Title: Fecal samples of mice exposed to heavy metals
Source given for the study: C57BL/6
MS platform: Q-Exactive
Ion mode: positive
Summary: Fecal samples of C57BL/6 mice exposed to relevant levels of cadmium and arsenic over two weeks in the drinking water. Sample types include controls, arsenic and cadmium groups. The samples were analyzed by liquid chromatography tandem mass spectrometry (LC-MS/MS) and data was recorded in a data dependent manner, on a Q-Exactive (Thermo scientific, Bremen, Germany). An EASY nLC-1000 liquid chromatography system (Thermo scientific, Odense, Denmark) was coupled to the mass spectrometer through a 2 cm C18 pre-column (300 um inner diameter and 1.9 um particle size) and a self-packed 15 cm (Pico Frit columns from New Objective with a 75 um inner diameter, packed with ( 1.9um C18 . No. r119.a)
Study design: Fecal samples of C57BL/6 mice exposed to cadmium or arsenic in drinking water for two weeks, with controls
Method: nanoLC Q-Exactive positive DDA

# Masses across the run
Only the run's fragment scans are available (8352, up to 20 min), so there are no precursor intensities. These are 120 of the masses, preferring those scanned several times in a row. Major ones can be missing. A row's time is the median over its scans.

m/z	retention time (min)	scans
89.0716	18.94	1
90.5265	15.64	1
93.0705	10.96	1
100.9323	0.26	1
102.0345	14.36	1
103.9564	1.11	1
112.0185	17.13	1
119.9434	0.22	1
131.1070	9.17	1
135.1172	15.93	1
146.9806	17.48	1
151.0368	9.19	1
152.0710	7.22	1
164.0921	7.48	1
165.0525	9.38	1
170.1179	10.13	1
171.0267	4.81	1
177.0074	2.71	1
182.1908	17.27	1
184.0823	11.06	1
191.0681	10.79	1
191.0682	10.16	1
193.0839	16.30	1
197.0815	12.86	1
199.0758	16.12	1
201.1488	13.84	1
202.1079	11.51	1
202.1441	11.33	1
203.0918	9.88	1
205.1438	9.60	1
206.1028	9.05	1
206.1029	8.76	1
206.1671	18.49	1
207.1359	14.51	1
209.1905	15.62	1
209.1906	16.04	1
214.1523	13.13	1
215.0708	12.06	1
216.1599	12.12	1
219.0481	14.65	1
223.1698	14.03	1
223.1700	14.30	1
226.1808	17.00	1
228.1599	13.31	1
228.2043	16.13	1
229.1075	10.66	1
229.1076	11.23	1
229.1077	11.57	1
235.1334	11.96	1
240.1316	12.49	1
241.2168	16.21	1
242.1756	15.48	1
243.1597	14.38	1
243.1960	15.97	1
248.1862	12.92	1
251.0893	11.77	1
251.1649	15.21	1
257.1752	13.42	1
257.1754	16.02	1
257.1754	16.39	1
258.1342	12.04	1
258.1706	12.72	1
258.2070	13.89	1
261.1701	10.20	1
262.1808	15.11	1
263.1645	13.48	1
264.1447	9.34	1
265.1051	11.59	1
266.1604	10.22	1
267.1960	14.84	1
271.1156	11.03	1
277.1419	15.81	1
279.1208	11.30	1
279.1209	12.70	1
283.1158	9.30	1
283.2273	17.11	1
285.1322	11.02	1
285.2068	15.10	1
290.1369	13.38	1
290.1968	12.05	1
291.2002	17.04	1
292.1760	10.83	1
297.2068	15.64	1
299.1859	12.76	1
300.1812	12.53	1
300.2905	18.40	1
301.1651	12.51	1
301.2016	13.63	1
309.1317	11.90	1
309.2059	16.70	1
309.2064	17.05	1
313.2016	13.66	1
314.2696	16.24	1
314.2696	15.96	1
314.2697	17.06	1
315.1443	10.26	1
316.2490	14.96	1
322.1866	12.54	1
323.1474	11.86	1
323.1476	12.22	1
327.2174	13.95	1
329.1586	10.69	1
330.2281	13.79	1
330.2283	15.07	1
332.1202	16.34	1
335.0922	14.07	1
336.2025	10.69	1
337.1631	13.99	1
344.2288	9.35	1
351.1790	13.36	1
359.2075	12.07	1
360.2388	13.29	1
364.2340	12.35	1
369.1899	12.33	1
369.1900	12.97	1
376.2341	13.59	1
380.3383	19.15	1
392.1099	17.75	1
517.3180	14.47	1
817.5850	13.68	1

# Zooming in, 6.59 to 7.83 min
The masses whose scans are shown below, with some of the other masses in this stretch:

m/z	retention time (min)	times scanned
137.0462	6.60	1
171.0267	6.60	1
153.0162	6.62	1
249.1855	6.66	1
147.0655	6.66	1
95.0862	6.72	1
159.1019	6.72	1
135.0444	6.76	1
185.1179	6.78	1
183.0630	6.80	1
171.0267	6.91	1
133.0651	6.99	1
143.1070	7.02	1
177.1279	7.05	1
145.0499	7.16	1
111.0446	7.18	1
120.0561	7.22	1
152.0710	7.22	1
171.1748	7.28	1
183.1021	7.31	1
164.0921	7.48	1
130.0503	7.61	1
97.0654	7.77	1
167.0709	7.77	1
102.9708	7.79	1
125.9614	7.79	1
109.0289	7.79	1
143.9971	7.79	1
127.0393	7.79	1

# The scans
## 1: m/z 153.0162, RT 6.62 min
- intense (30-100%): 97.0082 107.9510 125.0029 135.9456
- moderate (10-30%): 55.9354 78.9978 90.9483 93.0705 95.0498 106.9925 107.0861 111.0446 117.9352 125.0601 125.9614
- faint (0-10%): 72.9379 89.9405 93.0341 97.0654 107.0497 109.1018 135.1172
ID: The ion is C5H6NaO4+. Another ion of the same compound would help confirm this. Some main peaks are unassigned, so the spectrum may be mixed.

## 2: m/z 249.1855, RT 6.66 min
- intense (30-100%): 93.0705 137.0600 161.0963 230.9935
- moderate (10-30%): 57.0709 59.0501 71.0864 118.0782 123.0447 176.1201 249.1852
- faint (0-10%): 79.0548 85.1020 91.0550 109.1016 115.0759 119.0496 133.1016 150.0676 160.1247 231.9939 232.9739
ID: C16H25O2+; most likely C16H24O2 as [M+H]+. No structure assigned.
Peak formulas, by exact mass: m/z 57.0709 C4H9+; m/z 59.0501 C3H7O+; m/z 71.0864 C5H11+; m/z 79.0548 C6H7+; m/z 85.1020 C6H13+; m/z 93.0705 C7H9+; m/z 118.0782 C9H10+•; m/z 123.0447 C7H7O2+; m/z 133.1016 C10H13+; m/z 137.0600 C8H9O2+; m/z 161.0963 C11H13O+ (loss of C5H12O); m/z 176.1201 C12H16O+•; m/z 249.1852 precursor

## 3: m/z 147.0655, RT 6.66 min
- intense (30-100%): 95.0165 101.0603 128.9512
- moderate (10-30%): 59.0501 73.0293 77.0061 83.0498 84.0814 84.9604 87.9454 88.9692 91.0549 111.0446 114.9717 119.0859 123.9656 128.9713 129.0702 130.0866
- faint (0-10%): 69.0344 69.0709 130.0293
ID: Mass differences fit 2 H2O to 111.0446, CH2O2 to 101.0603, CH2O2 + H2O to 83.0498. Low-mass fragments fit 101.0603 C5H9O2+, 84.0814 C5H10N+, 83.0498 C5H7O+, 73.0293 C3H5O2+, 69.0709 C5H9+, 69.0344 C4H5O+, 59.0501 C3H7O+. Possible markers: 84.0814 (lysine or pipecolate immonium). No formula scored well. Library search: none.

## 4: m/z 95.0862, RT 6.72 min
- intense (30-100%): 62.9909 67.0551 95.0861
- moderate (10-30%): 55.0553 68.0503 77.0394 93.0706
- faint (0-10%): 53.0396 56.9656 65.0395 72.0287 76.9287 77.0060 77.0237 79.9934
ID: Tentative composition C7H11+. Another ion of the same compound would help confirm this.
Peak formulas, by exact mass: m/z 53.0396 C4H5+ (loss of C3H6); m/z 55.0553 C4H7+ (loss of C3H4); m/z 65.0395 C5H5+ (loss of C2H6); m/z 67.0551 C5H7+ (loss of C2H4); m/z 95.0861 precursor

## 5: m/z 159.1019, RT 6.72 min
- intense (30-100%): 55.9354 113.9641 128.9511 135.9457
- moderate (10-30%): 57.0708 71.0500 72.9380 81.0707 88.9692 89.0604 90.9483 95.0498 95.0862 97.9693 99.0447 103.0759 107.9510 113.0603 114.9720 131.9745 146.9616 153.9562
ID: C8H15O3+; most likely C8H14O3 as [M+H]+. No structure assigned. Some main peaks are unassigned, so the spectrum may be mixed.

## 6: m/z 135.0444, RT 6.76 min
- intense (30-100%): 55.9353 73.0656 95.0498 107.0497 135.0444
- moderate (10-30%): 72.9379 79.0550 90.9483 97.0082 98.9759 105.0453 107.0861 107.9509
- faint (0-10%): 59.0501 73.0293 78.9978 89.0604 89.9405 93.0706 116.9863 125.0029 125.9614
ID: The ion is C8H7O2+.

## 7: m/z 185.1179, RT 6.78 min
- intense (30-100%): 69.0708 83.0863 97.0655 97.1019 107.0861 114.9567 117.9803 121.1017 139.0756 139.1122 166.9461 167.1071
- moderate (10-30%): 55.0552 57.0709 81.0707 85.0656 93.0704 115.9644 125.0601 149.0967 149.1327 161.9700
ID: C10H17O3+; most likely C10H16O3 as [M+H]+. No structure assigned.
Peak formulas, by exact mass: m/z 55.0552 C4H7+; m/z 57.0709 C4H9+; m/z 69.0708 C5H9+; m/z 81.0707 C6H9+; m/z 83.0863 C6H11+; m/z 85.0656 C5H9O+; m/z 93.0704 C7H9+ (loss of C3H8O3); m/z 97.0655 C6H9O+ (loss of C4H8O2); m/z 97.1019 C7H13+ (loss of C3H4O3); m/z 107.0861 C8H11+ (loss of C2H6O3); m/z 121.1017 C9H13+ (loss of CH2O2 + H2O); m/z 125.0601 C7H9O2+ (loss of C3H8O); m/z 139.0756 C8H11O2+ (loss of C2H6O); m/z 139.1122 C9H15O+ (loss of CH2O2); m/z 149.0967 C10H13O+ (loss of 2 H2O); m/z 167.1071 C10H15O2+ (loss of H2O)

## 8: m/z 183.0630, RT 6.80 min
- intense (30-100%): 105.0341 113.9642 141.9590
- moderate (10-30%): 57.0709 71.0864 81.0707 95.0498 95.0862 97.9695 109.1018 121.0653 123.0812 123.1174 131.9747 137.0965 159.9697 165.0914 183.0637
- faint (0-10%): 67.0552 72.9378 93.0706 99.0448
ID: The ion is C7H12NaO4+. Another ion of the same compound would help confirm this. Some main peaks are unassigned, so the spectrum may be mixed.

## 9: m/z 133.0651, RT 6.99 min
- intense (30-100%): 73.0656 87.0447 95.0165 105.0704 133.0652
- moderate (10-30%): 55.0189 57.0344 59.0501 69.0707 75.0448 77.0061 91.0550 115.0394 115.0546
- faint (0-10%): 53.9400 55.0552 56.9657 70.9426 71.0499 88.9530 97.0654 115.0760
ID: The ion is C9H9O+.

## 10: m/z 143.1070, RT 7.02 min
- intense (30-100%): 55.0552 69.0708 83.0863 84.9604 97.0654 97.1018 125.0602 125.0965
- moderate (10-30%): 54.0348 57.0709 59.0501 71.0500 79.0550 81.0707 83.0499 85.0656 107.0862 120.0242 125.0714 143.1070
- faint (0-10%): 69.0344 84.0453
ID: C8H15O2+; most likely C8H14O2 as [M+H]+. No structure assigned.
Peak formulas, by exact mass: m/z 55.0552 C4H7+ (loss of C4H8O2); m/z 57.0709 C4H9+ (loss of C4H6O2); m/z 59.0501 C3H7O+ (loss of C5H8O); m/z 69.0344 C4H5O+ (loss of C4H10O); m/z 69.0708 C5H9+ (loss of C3H6O2); m/z 71.0500 C4H7O+ (loss of C4H8O); m/z 79.0550 C6H7+; m/z 81.0707 C6H9+ (loss of C2H6O2); m/z 83.0499 C5H7O+ (loss of C3H8O); m/z 83.0863 C6H11+ (loss of C2H4O2); m/z 85.0656 C5H9O+ (loss of C3H6O); m/z 97.0654 C6H9O+ (loss of C2H6O); m/z 97.1018 C7H13+ (loss of CH2O2); m/z 107.0862 C8H11+ (loss of 2 H2O); m/z 125.0965 C8H13O+ (loss of H2O); m/z 143.1070 precursor

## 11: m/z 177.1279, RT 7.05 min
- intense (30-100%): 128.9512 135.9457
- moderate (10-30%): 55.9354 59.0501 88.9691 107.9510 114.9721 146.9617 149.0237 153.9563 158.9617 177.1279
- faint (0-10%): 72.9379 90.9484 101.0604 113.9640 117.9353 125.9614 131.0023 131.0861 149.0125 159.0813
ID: Tentative composition C12H17O+. This spectrum alone may not be enough to confirm it. Some main peaks are unassigned, so the spectrum may be mixed.

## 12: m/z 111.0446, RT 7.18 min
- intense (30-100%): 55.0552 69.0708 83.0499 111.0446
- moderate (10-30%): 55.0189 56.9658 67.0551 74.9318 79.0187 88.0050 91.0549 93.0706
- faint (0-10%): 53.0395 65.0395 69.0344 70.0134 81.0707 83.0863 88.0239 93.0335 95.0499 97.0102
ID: C6H7O2+; most likely C6H6O2 as [M+H]+. No structure assigned.

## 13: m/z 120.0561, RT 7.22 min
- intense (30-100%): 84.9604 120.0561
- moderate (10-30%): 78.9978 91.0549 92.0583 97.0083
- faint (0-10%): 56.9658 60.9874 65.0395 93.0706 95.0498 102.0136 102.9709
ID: Tentative composition C6H6N3+. Some main peaks are unassigned, so the spectrum may be mixed.

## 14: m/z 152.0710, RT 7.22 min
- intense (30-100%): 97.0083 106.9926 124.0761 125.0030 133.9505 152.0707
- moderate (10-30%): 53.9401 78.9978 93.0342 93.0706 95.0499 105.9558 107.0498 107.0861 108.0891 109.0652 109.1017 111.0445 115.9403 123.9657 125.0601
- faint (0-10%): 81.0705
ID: The ion is C8H10NO2+. Some main peaks are unassigned, so the spectrum may be mixed.

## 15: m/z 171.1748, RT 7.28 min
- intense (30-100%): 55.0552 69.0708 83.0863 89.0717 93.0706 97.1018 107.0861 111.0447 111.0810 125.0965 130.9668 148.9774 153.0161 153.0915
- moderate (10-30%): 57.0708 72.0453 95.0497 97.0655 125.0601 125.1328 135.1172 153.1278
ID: C11H23O+; most likely C11H22O as [M+H]+. No structure assigned. Some main peaks are unassigned, so the spectrum may be mixed.

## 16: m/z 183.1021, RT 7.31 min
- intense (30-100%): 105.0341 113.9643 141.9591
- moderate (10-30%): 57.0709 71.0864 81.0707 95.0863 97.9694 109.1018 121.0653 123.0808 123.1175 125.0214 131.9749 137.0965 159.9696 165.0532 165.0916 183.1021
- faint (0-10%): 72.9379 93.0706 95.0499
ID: C10H15O3+; most likely C10H14O3 as [M+H]+. No structure assigned.

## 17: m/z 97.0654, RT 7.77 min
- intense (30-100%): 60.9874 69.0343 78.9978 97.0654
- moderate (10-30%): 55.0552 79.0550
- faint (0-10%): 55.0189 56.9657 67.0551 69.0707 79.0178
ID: The ion is C6H9O+. This scan alone may not settle the call.

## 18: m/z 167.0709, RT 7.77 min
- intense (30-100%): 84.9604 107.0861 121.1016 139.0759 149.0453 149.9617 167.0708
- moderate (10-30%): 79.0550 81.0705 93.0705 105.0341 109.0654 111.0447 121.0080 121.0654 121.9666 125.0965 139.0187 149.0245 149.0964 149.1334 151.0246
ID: C9H11O3+; most likely C9H10O3 as [M+H]+. No structure assigned.

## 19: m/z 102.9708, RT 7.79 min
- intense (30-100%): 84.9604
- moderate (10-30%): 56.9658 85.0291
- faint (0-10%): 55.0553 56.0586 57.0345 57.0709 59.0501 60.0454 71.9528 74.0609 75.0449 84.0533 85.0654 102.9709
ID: Mass differences fit H2O to 84.9604, CH2O2 to 56.9658. No formula scored well. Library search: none.

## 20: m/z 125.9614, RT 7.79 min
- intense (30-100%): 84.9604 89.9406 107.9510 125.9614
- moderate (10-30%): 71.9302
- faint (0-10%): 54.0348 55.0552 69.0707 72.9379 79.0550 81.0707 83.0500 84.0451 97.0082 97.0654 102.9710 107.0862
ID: Likely inorganic or metal-containing ion.

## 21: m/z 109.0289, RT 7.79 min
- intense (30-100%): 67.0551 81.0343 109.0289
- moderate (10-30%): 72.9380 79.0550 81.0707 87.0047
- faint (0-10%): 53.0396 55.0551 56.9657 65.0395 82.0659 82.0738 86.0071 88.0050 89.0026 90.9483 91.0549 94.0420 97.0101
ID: The ion is C6H5O2+.

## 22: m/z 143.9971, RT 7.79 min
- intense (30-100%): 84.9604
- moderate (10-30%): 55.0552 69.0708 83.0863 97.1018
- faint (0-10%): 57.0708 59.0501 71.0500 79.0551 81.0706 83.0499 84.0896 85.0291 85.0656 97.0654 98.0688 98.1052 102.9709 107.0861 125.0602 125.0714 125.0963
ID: No formula scored well. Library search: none.

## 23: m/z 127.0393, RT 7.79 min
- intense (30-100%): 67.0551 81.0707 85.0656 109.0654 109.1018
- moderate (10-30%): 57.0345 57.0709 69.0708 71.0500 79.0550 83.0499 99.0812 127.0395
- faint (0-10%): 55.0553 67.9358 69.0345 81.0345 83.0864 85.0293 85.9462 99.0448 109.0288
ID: Tentative composition C6H7O3+. Some main peaks are unassigned, so the spectrum may be mixed.

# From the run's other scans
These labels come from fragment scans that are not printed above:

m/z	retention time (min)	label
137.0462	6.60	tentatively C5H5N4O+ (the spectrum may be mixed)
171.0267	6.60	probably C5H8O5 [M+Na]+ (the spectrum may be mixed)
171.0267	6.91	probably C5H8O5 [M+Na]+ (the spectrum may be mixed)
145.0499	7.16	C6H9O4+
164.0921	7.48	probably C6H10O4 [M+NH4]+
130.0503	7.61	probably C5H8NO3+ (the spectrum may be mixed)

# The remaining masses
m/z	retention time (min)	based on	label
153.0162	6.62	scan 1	probably C5H6NaO4+ (the spectrum may be mixed)
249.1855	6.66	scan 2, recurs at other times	probably C16H24O2 [M+H]+ (perhaps background, or a peak's tail)
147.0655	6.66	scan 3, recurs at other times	unassigned (perhaps background, or a peak's tail)
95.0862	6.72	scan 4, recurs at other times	tentatively C7H11+ (perhaps background, or a peak's tail)
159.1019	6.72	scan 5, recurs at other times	probably C8H14O3 [M+H]+ (the spectrum may be mixed) (perhaps background, or a peak's tail)
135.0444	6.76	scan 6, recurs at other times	probably C8H7O2+ (perhaps background, or a peak's tail)
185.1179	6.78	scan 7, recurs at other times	probably C10H16O3 [M+H]+ (perhaps background, or a peak's tail)
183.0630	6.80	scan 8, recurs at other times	probably C7H12NaO4+ (the spectrum may be mixed) (perhaps background, or a peak's tail)
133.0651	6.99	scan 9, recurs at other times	probably C9H9O+ (perhaps background, or a peak's tail)
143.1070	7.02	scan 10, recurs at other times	probably C8H14O2 [M+H]+ (perhaps background, or a peak's tail)
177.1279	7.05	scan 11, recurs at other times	tentatively C12H17O+ (the spectrum may be mixed) (perhaps background, or a peak's tail)
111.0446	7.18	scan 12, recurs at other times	probably C6H6O2 [M+H]+ (perhaps background, or a peak's tail)
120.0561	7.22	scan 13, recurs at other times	tentatively C6H6N3+ (the spectrum may be mixed) (perhaps background, or a peak's tail)
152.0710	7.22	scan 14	probably C8H10NO2+ (the spectrum may be mixed)
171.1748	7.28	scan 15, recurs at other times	probably C11H22O [M+H]+ (the spectrum may be mixed) (perhaps background, or a peak's tail)
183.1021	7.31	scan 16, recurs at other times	probably C10H14O3 [M+H]+ (perhaps background, or a peak's tail)
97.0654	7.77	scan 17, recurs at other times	probably C6H9O+ (perhaps background, or a peak's tail)
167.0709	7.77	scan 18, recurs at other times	probably C9H10O3 [M+H]+ (perhaps background, or a peak's tail)
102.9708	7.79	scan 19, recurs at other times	unassigned (perhaps background, or a peak's tail)
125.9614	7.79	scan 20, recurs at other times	probably an inorganic or metal-containing ion (perhaps background, or a peak's tail)
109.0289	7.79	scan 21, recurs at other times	probably C6H5O2+ (perhaps background, or a peak's tail)
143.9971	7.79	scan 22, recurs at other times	unassigned (perhaps background, or a peak's tail)
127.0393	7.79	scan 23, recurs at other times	tentatively C6H7O3+ (the spectrum may be mixed) (perhaps background, or a peak's tail)